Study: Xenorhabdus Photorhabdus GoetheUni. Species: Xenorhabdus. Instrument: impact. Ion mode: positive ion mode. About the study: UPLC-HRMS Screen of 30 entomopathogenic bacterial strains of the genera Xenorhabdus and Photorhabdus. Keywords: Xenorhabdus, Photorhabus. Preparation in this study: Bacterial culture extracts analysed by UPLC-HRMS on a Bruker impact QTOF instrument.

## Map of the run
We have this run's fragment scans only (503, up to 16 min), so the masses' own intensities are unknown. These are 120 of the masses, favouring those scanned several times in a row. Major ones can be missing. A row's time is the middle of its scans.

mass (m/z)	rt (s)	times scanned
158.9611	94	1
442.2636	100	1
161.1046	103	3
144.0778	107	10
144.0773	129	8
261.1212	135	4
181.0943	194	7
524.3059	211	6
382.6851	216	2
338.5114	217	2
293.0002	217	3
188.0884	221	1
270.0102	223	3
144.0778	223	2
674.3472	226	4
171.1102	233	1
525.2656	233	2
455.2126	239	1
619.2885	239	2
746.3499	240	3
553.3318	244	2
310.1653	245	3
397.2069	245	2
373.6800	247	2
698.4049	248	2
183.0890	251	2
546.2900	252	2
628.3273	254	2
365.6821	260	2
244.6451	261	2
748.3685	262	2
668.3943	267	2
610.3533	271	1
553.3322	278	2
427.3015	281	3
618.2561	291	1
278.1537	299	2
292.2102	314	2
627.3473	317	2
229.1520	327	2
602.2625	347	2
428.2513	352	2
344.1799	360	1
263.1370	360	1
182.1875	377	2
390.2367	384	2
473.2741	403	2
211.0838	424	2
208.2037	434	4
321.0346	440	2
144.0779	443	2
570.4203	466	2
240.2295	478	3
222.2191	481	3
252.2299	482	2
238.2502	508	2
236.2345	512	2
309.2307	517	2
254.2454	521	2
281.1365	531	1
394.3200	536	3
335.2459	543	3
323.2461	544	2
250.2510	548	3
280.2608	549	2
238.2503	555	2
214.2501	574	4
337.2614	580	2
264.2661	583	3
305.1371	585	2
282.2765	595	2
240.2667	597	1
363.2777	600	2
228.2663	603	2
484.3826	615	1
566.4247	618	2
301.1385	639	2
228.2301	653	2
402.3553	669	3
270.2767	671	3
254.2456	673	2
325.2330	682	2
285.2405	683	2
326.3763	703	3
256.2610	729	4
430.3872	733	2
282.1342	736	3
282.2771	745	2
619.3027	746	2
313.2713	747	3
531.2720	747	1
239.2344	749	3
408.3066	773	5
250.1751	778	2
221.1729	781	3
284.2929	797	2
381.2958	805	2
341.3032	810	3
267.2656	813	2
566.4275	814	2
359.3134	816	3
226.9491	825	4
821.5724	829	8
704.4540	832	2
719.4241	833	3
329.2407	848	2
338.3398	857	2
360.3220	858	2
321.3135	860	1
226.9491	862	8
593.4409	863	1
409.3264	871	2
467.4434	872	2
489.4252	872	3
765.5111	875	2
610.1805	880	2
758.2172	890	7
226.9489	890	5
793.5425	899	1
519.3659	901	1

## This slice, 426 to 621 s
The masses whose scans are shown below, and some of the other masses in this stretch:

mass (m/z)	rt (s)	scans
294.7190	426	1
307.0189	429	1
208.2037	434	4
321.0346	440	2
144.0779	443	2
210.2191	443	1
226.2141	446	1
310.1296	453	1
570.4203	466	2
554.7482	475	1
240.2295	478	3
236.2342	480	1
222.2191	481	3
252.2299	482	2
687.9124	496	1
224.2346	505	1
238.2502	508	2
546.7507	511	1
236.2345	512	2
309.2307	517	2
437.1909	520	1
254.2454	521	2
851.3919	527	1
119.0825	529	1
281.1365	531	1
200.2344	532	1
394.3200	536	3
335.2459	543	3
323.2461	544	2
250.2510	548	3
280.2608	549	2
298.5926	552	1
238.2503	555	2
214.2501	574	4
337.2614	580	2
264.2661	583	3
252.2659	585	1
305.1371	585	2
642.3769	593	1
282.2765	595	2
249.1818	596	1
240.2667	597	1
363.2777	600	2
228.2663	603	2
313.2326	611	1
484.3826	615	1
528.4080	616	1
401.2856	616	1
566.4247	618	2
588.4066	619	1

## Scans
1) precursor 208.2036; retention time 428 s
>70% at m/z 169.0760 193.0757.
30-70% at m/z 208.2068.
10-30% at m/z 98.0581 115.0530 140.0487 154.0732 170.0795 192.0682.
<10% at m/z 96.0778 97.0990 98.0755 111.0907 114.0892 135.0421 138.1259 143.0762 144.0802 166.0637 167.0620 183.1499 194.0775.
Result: Fragments with one fitting formula: 97.0990 C7H13+. No confident formula. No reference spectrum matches.

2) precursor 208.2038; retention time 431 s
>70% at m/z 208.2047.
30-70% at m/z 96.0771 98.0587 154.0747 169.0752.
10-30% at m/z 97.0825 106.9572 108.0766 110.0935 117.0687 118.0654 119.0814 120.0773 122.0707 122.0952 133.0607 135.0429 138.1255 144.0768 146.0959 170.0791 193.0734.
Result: Composition C14H26N+; not identified further. This scan alone may not settle the call. Much of the strong signal is not assigned to this ion.

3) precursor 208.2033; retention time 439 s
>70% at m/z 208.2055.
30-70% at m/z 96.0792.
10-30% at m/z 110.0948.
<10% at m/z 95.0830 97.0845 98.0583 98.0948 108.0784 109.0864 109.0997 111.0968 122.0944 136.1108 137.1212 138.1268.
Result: Likely formula C14H25N ([M+H]+, ion C14H26N+). This scan alone may not settle the call.
Candidates for C14H25N [M+H]+, with the chance of each:
- 0.35 Koreenceine A, CCCCCCCC=CC1=NCCCC1
- 0.65 not listed
Assigned peaks:
- 208.2055 precursor
- 138.1268 C9H16N+ loss of C5H10
- 136.1108 C9H14N+ loss of C5H12
- 122.0944 C8H12N+ loss of C6H14
- 110.0948 C7H12N+ loss of C7H14
- 109.0997 C8H13+ loss of C6H13N
- 108.0784 C7H10N+
- 98.0948 C6H12N+
- 96.0792 C6H10N+
- 95.0830 C7H11+

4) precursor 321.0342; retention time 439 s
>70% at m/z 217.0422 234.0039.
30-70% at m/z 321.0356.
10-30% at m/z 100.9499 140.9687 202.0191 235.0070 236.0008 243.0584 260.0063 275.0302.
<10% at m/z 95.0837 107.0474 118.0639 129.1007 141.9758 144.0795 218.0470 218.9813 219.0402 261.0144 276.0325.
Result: Likely formula C14H12N2O3S2 ([M+H]+, ion C14H13N2O3S2+).
Candidates for C14H12N2O3S2 [M+H]+, with the chance of each:
- 0.13 COc1ccccc1-c1nc(C2=NC(C(=O)O)CS2)cs1 (in silico)
- 0.87 not listed
Assigned peaks:
- 321.0356 precursor
- 275.0302 C13H11N2OS2+ loss of CH2O2
- 261.0144 C12H9N2OS2+ loss of C2H4O2
- 243.0584 C13H11N2OS+ loss of CH2O2S
- 234.0039 C11H8NOS2+ loss of C3H5NO2
- 144.0795 C10H10N+
- 141.9758 C5H4NS2+
- 118.0639 C8H8N+
- 100.9499 C3HS2+

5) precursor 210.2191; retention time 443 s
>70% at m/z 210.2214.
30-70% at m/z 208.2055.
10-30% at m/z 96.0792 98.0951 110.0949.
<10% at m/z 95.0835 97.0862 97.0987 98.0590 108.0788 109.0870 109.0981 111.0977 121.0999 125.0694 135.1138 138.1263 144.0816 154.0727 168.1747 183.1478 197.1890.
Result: Likely formula C14H27N ([M+H]+, ion C14H28N+). This scan alone may not settle the call.
Candidates for C14H27N [M+H]+, with the chance of each:
- 0.33 Koreenceine B, CCCCCCCCCC1=NCCCC1
- 0.67 not listed
Assigned peaks:
- 210.2214 precursor
- 168.1747 C11H22N+ loss of C3H6
- 138.1263 C9H16N+ loss of C5H12
- 110.0949 C7H12N+
- 98.0951 C6H12N+
- 97.0987 C7H13+
- 96.0792 C6H10N+
- 95.0835 C7H11+

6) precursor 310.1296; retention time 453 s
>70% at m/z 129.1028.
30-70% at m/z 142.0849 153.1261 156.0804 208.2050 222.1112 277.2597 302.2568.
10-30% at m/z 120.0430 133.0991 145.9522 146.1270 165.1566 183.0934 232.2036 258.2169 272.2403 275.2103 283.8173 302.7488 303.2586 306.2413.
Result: Fragments with one fitting formula: 146.1270 C6H16N3O+, 129.1028 C6H13N2O+. Tentative formulas, best first: C15H21ClN3O2+ 0.20. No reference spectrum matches.

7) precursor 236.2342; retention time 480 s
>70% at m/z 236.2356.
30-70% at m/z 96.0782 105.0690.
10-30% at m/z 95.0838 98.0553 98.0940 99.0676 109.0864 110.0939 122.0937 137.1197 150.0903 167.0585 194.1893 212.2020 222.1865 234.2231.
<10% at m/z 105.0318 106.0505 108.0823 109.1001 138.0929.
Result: Ion formula probably C16H30N+. This scan alone may not settle the call.
Assigned peaks:
- 236.2356 precursor
- 194.1893 C13H24N+ loss of C3H6
- 122.0937 C8H12N+
- 110.0939 C7H12N+
- 109.1001 C8H13+
- 105.0690 C8H9+
- 98.0940 C6H12N+
- 96.0782 C6H10N+
- 95.0838 C7H11+

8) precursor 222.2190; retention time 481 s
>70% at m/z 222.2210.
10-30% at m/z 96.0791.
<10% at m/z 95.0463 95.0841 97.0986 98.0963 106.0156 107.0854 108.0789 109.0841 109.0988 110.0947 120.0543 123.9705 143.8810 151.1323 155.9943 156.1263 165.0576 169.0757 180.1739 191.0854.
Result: Fragments with one fitting formula: 107.0854 C8H11+, 98.0963 C6H12N+, 97.0986 C7H13+. Tentative formulas, best first: C15H28N+ 0.47. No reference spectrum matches.

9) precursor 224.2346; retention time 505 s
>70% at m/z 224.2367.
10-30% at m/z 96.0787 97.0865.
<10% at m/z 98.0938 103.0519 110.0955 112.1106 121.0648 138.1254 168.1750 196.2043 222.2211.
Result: Tentative formulas, best first: C15H30N+ 0.60. Under C15H30N+: peaks explained: 196.2043 C13H26N+, 168.1750 C11H22N+, 138.1254 C9H16N+, 112.1106 C7H14N+, 110.0955 C7H12N+, 98.0938 C6H12N+, 96.0787 C6H10N+. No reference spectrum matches.

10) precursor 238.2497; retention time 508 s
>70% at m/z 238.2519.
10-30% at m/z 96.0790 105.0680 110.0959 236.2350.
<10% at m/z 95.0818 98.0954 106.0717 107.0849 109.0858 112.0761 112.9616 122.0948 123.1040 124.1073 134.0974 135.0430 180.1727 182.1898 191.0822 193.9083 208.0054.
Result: Fragments with one fitting formula: 110.0959 C7H12N+, 98.0954 C6H12N+. Tentative formulas, best first: C16H32N+ 0.30. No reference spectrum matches.

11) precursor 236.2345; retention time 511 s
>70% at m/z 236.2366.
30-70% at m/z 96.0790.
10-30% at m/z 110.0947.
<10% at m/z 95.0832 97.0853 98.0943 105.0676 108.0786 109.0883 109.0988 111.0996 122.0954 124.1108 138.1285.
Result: Ion formula probably C16H30N+.
Assigned peaks:
- 236.2366 precursor
- 124.1108 C8H14N+
- 122.0954 C8H12N+
- 110.0947 C7H12N+
- 109.0988 C8H13+
- 108.0786 C7H10N+
- 105.0676 C8H9+
- 98.0943 C6H12N+
- 96.0790 C6H10N+
- 95.0832 C7H11+

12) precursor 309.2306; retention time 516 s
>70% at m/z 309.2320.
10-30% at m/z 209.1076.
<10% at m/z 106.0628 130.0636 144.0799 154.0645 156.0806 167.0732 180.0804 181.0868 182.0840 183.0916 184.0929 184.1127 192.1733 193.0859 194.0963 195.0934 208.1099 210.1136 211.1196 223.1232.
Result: Likely formula C21H28N2 ([M+H]+, ion C21H29N2+).
Assigned peaks:
- 309.2320 precursor
- 223.1232 C15H15N2+ loss of C6H14
- 209.1076 C14H13N2+
- 208.1099 C15H14N+
- 194.0963 C14H12N+
- 192.1733 C13H22N+
- 183.0916 C12H11N2+
- 180.0804 C13H10N+
- 156.0806 C11H10N+
- 154.0645 C11H8N+
- 144.0799 C10H10N+
- 130.0636 C9H8N+
- 106.0628 C7H8N+

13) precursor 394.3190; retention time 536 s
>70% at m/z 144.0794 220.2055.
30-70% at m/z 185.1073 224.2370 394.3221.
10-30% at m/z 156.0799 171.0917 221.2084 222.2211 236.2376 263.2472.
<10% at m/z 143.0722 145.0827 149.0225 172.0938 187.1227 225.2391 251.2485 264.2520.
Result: Fragments with one fitting formula: 156.0799 C11H10N+. Tentative formulas, best first: C26H40N3+ 0.22. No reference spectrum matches.

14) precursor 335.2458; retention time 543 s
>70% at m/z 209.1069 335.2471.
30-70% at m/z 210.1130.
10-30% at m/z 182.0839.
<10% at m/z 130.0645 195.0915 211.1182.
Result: Ion formula probably C23H31N2+.
Assigned peaks:
- 335.2471 precursor
- 209.1069 C14H13N2+
- 195.0915 C13H11N2+

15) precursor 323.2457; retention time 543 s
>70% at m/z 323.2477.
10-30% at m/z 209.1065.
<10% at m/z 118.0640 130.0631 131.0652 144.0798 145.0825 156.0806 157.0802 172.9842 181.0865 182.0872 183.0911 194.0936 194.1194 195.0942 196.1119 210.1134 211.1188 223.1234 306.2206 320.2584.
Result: Likely formula C22H30N2 ([M+H]+, ion C22H31N2+).
Assigned peaks:
- 323.2477 precursor
- 306.2206 C22H28N+ loss of NH3
- 223.1234 C15H15N2+
- 209.1065 C14H13N2+
- 196.1119 C14H14N+
- 194.0936 C14H12N+
- 183.0911 C12H11N2+
- 156.0806 C11H10N+
- 144.0798 C10H10N+
- 130.0631 C9H8N+
- 118.0640 C8H8N+

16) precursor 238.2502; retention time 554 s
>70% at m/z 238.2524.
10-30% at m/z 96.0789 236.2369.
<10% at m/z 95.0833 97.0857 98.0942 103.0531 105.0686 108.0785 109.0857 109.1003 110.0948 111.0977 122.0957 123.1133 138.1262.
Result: Ion formula probably C16H32N+. This scan alone may not settle the call.

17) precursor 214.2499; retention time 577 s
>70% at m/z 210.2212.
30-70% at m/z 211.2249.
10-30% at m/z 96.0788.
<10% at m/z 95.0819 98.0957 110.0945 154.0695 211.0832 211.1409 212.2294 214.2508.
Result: Ion formula probably C14H32N+. This scan alone may not settle the call. Much of the strong signal is not assigned to this ion.

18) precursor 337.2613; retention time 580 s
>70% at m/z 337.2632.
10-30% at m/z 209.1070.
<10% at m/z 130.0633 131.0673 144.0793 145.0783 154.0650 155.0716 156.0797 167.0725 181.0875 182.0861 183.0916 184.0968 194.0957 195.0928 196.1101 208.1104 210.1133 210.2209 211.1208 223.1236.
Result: Likely formula C23H32N2 ([M+H]+, ion C23H33N2+).
Assigned peaks:
- 337.2632 precursor
- 211.1208 C14H15N2+
- 210.2209 C14H28N+
- 209.1070 C14H13N2+
- 208.1104 C15H14N+
- 196.1101 C14H14N+
- 194.0957 C14H12N+
- 183.0916 C12H11N2+
- 156.0797 C11H10N+
- 154.0650 C11H8N+
- 144.0793 C10H10N+
- 130.0633 C9H8N+

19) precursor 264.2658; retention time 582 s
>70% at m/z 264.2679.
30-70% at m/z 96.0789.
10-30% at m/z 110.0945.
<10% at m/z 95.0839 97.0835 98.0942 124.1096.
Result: Ion formula probably C18H34N+.
Assigned peaks:
- 264.2679 precursor
- 110.0945 C7H12N+
- 98.0942 C6H12N+
- 96.0789 C6H10N+
- 95.0839 C7H11+

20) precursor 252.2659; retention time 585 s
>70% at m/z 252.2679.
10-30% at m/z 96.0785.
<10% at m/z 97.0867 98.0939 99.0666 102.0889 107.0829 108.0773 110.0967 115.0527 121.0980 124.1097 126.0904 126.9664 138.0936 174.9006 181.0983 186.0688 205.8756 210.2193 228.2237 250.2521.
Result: Ion formula probably C17H34N+. This scan alone may not settle the call.

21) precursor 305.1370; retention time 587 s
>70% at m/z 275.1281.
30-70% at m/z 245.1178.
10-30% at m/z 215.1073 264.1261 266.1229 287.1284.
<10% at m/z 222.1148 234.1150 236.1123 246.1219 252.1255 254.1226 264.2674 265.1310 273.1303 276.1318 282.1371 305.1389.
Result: Probably not a sample metabolite as such: calcium adduct ion, CaC12H24N3O2Na+.

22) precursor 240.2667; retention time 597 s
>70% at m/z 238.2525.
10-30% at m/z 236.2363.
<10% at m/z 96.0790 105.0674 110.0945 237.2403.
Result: Ion formula probably C16H34N+. This scan alone may not settle the call.

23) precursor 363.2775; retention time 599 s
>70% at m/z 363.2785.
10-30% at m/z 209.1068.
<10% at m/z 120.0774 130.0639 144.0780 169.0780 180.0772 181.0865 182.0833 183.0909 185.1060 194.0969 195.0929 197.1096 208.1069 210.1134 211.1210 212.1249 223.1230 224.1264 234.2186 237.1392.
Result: Likely formula C25H34N2 ([M+H]+, ion C25H35N2+).
Assigned peaks:
- 363.2785 precursor
- 234.2186 C16H28N+
- 223.1230 C15H15N2+
- 211.1210 C14H15N2+
- 209.1068 C14H13N2+
- 185.1060 C12H13N2+
- 183.0909 C12H11N2+
- 180.0772 C13H10N+
- 144.0780 C10H10N+
- 130.0639 C9H8N+

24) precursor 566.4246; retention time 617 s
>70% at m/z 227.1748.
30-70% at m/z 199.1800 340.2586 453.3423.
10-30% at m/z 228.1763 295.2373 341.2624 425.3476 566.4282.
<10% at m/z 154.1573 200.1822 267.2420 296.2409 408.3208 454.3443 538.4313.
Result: Likely formula C30H55N5O5 ([M+H]+, ion C30H56N5O5+). Class: Carboxylic acids and derivatives.
Candidates for C30H55N5O5 [M+H]+, with the chance of each:
- 0.19 CC(C)CC1NC(=O)C(CC(C)C)NC(=O)C(CC(C)C)NC(=O)C(CC(C)C)NC(=O)C(CC(C)C)NC1=O
- 0.13 Viscumamide, CCC(C)C1NC(=O)C(CC(C)C)NC(=O)C(C(C)CC)NC(=O)C(CC(C)C)NC(=O)C(CC(C)C)NC1=O
- 0.07 Clavatustide C, CCC(C)C1NC(=O)C(CC(C)C)NC(=O)C(CC(C)C)NC(=O)C(CC(C)C)NC(=O)C(C(C)CC)NC1=O
- 0.07 Cyclo-(L-Ile-Leu-Leu-Leu-Leu), CCC(C)C1NC(=O)C(CC(C)C)NC(=O)C(CC(C)C)NC(=O)C(CC(C)C)NC(=O)C(CC(C)C)NC1=O
- 0.54 not listed
Assigned peaks:
- 566.4282 precursor
- 538.4313 C29H56N5O4+ loss of CO
- 340.2586 C18H34N3O3+
- 267.2420 C16H31N2O+
- 199.1800 C11H23N2O+

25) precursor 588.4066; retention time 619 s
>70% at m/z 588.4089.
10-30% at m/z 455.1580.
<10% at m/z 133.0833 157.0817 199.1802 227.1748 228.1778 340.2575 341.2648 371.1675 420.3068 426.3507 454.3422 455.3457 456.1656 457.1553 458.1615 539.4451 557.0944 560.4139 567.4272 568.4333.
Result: Elutes with scan 24, and the two masses fit one molecule, C30H55N5O5, as [M+H]+ there and [M+Na]+ here. So this ion is probably C30H55N5NaO5+.

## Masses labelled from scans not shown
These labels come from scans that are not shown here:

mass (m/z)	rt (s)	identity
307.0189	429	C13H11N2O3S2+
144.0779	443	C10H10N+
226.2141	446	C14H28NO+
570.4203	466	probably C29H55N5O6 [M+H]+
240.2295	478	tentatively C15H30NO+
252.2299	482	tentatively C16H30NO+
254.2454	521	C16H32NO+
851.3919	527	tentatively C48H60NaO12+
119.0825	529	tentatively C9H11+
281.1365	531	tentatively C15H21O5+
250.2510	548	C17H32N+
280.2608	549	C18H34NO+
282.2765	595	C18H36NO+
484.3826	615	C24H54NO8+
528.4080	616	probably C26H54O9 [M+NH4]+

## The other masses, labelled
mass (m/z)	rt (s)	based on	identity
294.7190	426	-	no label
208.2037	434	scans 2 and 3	probably C14H25N [M+H]+
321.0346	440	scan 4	probably C14H12N2O3S2 [M+H]+
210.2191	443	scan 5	probably C14H27N [M+H]+
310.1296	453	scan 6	no label
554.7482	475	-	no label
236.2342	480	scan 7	tentatively C16H30N+
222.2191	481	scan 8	no label
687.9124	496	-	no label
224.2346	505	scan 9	no label
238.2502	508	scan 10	no label
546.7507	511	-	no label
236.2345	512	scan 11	tentatively C16H30N+
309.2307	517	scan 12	probably C21H28N2 [M+H]+
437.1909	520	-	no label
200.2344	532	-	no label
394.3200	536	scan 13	no label
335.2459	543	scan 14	tentatively C23H31N2+
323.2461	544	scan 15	probably C22H30N2 [M+H]+
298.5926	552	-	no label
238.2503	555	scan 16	tentatively C16H32N+
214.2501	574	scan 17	tentatively C14H32N+ (the spectrum may be mixed)
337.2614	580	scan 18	probably C23H32N2 [M+H]+
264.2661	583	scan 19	tentatively C18H34N+
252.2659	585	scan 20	tentatively C17H34N+
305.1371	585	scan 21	probably a calcium adduct ion
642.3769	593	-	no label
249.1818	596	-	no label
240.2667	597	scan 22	tentatively C16H34N+
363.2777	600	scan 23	probably C25H34N2 [M+H]+
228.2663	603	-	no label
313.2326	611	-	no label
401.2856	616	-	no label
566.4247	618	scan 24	probably C30H55N5O5 [M+H]+
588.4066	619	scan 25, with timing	probably [M+Na]+ of the molecule that gives 566.4247 (C30H55N5O5)

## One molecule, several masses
- At 618 s, 2 masses probably come from one molecule, C30H55N5O5: 566.4247 [M+H]+ and 588.4066 [M+Na]+.